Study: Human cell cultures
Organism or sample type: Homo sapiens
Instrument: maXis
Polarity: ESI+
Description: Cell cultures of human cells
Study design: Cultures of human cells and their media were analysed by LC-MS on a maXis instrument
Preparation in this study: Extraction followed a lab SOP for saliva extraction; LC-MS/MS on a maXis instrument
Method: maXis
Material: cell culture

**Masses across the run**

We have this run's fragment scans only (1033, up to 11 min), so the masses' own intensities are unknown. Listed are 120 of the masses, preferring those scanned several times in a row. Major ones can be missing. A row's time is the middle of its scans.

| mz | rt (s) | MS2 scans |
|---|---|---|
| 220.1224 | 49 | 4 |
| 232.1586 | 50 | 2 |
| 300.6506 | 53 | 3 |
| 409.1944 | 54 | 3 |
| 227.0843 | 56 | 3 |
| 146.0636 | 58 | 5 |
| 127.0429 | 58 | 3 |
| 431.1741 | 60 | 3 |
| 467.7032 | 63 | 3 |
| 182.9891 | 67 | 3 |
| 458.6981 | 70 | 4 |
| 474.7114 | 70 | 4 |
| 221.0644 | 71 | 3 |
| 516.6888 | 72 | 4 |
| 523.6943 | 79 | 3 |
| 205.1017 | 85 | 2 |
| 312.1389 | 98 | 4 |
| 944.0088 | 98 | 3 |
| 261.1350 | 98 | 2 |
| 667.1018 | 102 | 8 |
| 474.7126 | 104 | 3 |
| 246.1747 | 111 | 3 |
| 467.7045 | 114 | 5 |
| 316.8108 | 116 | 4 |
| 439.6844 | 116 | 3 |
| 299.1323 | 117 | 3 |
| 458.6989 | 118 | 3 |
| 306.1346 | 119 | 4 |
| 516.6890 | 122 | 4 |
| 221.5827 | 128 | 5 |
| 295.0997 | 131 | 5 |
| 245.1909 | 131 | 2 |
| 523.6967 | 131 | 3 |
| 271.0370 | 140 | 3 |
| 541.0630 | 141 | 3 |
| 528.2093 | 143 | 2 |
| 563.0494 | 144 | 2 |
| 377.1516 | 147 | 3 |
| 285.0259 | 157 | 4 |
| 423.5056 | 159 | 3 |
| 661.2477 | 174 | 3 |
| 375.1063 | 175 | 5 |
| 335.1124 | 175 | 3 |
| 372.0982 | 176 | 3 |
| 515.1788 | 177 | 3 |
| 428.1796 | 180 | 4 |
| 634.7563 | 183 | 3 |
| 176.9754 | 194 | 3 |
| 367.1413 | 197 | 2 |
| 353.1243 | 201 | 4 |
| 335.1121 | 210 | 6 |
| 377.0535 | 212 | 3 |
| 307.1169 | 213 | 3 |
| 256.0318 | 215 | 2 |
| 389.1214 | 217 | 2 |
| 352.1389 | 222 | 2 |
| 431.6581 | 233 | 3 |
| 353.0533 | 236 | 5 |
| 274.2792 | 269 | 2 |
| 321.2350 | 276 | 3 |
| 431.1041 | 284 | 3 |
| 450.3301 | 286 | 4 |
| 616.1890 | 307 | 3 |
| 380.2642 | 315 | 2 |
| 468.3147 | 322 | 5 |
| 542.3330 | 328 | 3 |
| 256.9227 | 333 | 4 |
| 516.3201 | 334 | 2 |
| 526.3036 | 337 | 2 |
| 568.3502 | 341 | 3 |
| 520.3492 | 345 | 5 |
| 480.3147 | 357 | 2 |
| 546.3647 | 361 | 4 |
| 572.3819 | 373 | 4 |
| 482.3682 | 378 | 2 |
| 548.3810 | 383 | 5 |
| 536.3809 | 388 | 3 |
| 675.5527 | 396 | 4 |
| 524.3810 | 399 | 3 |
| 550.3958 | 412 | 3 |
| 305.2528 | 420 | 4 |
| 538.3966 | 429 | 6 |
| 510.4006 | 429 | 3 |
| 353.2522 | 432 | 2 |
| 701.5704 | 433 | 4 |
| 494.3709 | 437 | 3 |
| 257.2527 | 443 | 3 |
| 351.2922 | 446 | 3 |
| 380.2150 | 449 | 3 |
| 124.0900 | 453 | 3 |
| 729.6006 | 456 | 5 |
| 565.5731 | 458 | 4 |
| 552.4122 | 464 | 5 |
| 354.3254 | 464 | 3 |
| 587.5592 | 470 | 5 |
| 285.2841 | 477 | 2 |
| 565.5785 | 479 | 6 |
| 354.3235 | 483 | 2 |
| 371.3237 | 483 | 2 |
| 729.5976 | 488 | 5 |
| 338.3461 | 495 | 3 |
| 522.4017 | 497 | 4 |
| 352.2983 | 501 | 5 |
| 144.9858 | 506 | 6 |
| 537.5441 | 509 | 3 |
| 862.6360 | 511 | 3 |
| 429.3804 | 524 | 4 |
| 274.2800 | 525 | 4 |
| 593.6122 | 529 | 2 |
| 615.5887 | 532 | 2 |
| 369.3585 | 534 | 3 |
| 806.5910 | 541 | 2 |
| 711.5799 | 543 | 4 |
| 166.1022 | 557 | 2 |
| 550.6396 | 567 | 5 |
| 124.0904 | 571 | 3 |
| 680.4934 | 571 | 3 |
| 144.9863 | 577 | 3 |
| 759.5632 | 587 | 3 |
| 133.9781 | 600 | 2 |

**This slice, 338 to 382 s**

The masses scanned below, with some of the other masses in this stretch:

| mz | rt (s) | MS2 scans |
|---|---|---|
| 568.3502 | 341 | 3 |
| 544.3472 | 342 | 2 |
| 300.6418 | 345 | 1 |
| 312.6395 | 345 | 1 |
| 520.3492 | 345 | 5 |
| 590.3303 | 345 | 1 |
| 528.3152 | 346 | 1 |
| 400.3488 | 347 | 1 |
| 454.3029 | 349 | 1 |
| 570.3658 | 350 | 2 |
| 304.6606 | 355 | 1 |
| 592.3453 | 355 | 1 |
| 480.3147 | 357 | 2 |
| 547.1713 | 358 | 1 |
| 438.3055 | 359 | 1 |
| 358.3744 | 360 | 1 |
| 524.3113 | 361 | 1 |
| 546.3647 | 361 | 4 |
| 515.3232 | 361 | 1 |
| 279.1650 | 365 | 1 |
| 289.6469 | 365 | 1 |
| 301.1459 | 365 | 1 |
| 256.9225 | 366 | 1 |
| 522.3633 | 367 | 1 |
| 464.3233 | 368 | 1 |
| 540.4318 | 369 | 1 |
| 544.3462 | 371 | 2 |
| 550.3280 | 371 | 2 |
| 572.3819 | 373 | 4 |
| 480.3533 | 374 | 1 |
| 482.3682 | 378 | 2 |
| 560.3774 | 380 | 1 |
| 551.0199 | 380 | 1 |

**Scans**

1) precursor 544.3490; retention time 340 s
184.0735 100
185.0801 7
Tentatively the lipid LPC 20:4 (C28H50NO7P, [M+H]+). (p = 0.53).
Fragment ions: 184.0735 = C5H15NO4P+; 185.0801 = C9H13O4+

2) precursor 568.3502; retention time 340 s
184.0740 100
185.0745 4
Ion formula C30H51NO7P+; adduct and structure open. (p = 0.99). Likely class: Glycerophospholipids.
Fragment ions: 184.0740 = C5H15NO4P+

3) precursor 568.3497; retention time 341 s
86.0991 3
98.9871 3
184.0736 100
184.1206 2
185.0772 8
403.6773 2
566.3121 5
Tentatively the lipid LPC 22:6 (C30H50NO7P, [M+H]+). A better scan would help confirm this. (p = 0.67).
Fragment ions: 184.0736 = C5H15NO4P+

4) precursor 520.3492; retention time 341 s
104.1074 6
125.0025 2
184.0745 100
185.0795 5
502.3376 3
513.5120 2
C26H51NO7P+; most likely C26H50NO7P as [M+H]+. No structure assigned. (p = 0.96). Likely class: Glycerophospholipids.
Fragment ions: 104.1074 = C5H14NO+

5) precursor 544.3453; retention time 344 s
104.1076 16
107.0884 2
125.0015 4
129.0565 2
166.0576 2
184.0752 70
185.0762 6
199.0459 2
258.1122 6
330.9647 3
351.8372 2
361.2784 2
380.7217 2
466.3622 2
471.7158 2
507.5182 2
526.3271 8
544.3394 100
Level 3: LPC 20:4 | C28H50NO7P | [M+H]+.
Fragment ions: 104.1076 = C5H14NO+; 125.0015 = C2H6O4P+; 526.3271 = C28H49NO6P+; 544.3394 = precursor

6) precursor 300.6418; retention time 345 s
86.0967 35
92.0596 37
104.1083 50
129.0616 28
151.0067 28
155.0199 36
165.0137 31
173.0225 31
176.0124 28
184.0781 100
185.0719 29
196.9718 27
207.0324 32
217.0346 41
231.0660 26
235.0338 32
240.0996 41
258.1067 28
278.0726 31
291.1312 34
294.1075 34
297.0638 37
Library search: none. No confident formula. By mass alone: 86.0967 C5H12N+.

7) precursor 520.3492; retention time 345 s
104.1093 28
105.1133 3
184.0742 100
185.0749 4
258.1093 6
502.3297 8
C26H51NO7P+; most likely C26H50NO7P as [M+H]+. No structure assigned. (p = 0.98). Likely class: Glycerophospholipids.
Fragment ions: 184.0742 = C5H15NO4P+; 258.1093 = C8H21NO6P+; 502.3297 = C26H49NO6P+

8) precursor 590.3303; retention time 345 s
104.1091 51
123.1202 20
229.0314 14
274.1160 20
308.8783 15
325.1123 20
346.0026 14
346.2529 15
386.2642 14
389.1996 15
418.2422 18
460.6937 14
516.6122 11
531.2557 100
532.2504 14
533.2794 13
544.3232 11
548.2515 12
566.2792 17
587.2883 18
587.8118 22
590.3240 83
Elutes with scan 3, and together they fit one molecule, C30H50NO7P, as [M+H]+ there and [M+Na]+ here. That would make the ion C30H50NNaO7P+.

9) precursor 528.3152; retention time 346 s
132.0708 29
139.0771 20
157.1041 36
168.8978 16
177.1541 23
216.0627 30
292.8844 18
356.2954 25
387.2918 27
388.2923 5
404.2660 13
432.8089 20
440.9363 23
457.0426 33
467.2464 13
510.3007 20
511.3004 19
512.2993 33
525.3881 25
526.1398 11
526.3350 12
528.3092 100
Fragments are those of a lysophosphatidylethanolamine. Mass fits LPE 22:5, C27H46NO7P, as [M+H]+.
Fragment ions: 139.0771 = C8H11O2+; 216.0627 = C5H15NO6P+; 356.2954 = C24H38NO+; 387.2918 = C25H39O3+; 510.3007 = C27H45NO6P+; 528.3092 = precursor

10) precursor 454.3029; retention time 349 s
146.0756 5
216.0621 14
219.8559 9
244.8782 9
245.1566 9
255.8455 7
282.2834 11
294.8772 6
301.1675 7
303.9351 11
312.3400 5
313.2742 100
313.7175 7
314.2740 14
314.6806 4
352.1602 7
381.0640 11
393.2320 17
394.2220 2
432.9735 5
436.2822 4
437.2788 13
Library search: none. No confident formula.

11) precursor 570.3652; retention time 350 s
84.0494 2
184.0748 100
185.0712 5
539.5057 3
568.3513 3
C30H53NO7P+; most likely C30H52NO7P as [M+H]+. No structure assigned. (p = 0.79) Likely class: Glycerophospholipids. A better scan would help confirm this.

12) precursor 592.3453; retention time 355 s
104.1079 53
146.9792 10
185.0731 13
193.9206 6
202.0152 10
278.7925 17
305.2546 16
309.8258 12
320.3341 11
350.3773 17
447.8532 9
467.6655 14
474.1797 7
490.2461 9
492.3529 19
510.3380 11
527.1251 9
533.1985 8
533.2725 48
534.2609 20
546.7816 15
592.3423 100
Ion formula probably C30H52NNaO7P+. This ion alone may not settle the call.

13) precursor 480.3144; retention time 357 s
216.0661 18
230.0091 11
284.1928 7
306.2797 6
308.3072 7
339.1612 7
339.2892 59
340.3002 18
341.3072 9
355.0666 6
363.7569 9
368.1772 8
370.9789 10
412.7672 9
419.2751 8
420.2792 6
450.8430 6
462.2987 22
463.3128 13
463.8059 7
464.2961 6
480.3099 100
Level 3: LPE 18:1 | C23H46NO7P | [M+H]+.
Fragment ions: 306.2797 = C20H36NO+; 339.1612 = C14H28O7P+; 339.2892 = C21H39O3+; 341.3072 = C21H41O3+; 462.2987 = C23H45NO6P+; 480.3099 = precursor

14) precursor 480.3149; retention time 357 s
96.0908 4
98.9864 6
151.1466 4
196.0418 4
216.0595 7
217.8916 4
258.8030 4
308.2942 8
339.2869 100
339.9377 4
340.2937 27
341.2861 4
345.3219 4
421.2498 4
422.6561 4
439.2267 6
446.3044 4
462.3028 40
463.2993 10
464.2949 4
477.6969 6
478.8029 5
Ion formula probably C23H47NO7P+.

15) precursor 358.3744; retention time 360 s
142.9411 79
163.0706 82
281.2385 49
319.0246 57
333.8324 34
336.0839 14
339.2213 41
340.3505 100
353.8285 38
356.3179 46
Ion formula probably C22H48NO2+. A better scan would help confirm this.

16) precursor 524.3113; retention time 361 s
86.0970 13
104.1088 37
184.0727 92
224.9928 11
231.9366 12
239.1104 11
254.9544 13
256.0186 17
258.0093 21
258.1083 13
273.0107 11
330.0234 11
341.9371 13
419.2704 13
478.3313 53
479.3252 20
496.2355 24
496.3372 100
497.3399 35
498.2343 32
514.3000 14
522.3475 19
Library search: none. No confident formula. By mass alone: 104.1088 C5H14NO+, 86.0970 C5H12N+.

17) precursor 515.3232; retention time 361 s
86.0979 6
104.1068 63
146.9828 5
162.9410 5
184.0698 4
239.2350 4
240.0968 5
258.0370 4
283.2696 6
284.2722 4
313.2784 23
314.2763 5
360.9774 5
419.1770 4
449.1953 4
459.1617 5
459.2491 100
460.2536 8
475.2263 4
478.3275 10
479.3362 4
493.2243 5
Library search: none. No confident formula. By mass alone: 104.1068 C5H14NO+, 86.0979 C5H12N+.

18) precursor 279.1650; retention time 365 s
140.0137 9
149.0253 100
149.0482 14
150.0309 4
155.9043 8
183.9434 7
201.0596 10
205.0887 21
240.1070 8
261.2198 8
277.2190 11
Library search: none. Ranked ion formulas (unconfirmed): C13H27O4S+, score 0.11.

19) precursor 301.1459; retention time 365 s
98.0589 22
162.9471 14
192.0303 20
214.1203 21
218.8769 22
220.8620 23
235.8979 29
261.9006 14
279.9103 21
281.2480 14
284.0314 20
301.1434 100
Ion formula probably C16H22NaO4+. This ion alone may not settle the call. Some main peaks are unassigned, so the spectrum may be mixed.

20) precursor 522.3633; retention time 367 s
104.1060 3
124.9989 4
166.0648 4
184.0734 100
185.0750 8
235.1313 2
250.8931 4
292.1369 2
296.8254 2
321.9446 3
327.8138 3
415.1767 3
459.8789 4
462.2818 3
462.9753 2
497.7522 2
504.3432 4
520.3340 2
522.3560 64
Ion formula C26H53NO7P+; adduct and structure open. (p = 1.00). Likely class: Glycerophospholipids.
Fragment ions: 184.0734 = C5H15NO4P+; 504.3432 = C26H51NO6P+; 522.3560 = precursor

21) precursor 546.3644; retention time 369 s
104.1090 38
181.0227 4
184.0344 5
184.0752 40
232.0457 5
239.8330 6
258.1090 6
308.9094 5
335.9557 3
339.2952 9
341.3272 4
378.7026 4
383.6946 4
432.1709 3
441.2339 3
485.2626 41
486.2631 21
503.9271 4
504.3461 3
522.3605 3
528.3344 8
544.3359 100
Ion formula probably C28H53NO7P+. A better scan would help confirm this.

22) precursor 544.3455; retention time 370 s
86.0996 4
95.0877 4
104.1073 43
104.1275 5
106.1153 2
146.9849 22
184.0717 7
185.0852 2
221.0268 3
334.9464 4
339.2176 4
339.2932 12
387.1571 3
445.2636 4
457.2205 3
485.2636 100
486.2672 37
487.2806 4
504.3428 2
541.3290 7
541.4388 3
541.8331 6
C26H52NNaO7P+; most likely C26H52NO7P as [M+Na]+. No structure assigned. (p = 0.96). Likely class: Glycerophospholipids.
Fragment ions: 95.0877 = C7H11+; 104.1073 = C5H14NO+; 146.9849 = C4H4O4P+; 485.2636 = C23H43NaO7P+

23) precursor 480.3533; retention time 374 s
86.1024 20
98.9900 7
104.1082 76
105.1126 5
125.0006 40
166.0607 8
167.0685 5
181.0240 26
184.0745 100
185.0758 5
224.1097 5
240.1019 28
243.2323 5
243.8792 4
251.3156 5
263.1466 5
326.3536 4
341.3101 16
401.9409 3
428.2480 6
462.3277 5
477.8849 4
C24H51NO6P+; most likely C24H50NO6P as [M+H]+. No structure assigned. (p = 0.95). Likely class: Glycerophospholipids.
Fragment ions: 104.1082 = C5H14NO+; 125.0006 = C2H6O4P+; 243.2323 = C15H31O2+; 341.3101 = C21H41O3+

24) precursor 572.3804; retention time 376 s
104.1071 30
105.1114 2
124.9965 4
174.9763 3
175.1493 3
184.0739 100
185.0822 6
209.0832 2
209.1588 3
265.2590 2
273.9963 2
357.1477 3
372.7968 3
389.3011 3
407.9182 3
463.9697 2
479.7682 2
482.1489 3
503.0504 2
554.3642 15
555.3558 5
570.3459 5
Tentatively the lipid LPC 22:4 (C30H54NO7P, [M+H]+). (p = 0.50).
Fragment ions: 104.1071 = C5H14NO+; 184.0739 = C5H15NO4P+; 185.0822 = C9H13O4+; 554.3642 = C30H53NO6P+

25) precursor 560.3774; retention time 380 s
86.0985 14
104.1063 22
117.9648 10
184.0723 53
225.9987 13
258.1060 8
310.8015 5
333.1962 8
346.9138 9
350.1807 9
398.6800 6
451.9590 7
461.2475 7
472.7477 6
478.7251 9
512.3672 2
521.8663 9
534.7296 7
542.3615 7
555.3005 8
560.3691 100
[M+H]+ of LPC 21:3, C29H54NO7P (rule-based lipid annotation).
Fragment ions: 86.0985 = C5H12N+; 104.1063 = C5H14NO+; 184.0723 = C5H15NO4P+; 542.3615 = C29H53NO6P+; 560.3691 = precursor

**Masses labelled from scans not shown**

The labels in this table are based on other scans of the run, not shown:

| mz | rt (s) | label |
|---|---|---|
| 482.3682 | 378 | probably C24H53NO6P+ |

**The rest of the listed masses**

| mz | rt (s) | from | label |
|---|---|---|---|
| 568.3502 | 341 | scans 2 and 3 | tentatively LPC 22:6, C30H50NO7P [M+H]+ |
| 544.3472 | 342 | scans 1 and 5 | LPC 20:4, C28H50NO7P [M+H]+ |
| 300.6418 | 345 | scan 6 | unlabelled |
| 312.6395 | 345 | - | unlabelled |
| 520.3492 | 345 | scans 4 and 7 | probably C26H50NO7P [M+H]+ |
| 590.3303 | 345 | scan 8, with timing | probably [M+Na]+ of the molecule that gives 568.3502 (tentatively LPC 22:6) |
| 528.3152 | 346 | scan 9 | LPE 22:5, C27H46NO7P [M+H]+ |
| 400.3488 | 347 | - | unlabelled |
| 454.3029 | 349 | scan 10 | unlabelled |
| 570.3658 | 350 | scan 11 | probably C30H52NO7P [M+H]+ |
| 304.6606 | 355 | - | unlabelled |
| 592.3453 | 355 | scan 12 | tentatively C30H52NNaO7P+ |
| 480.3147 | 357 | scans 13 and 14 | LPE 18:1, C23H46NO7P [M+H]+ |
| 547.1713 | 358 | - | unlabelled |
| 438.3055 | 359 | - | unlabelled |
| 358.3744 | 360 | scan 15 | tentatively C22H48NO2+ |
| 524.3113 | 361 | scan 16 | unlabelled |
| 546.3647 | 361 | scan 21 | tentatively C28H53NO7P+ |
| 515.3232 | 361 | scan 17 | unlabelled |
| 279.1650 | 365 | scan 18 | unlabelled |
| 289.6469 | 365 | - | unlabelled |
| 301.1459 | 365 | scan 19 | tentatively C16H22NaO4+ (the spectrum may be mixed) |
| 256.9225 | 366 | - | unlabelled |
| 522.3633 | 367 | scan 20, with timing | probably [M+H]+ of the molecule that gives 544.3462 (C26H52NO7P) |
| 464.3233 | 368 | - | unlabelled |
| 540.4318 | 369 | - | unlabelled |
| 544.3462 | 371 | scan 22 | probably C26H52NO7P [M+Na]+ |
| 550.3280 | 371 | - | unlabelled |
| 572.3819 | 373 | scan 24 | tentatively LPC 22:4, C30H54NO7P [M+H]+ |
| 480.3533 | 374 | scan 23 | probably C24H50NO6P [M+H]+ |
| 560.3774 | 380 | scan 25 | LPC 21:3, C29H54NO7P [M+H]+ |
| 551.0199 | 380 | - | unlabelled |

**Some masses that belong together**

- At 341 s, 2 masses probably come from one molecule, tentatively LPC 22:6 (C30H50NO7P): 568.3502 [M+H]+ and 590.3303 [M+Na]+.
- At 371 s, 2 masses probably come from one molecule, C26H52NO7P: 544.3462 [M+Na]+ and 522.3633 [M+H]+.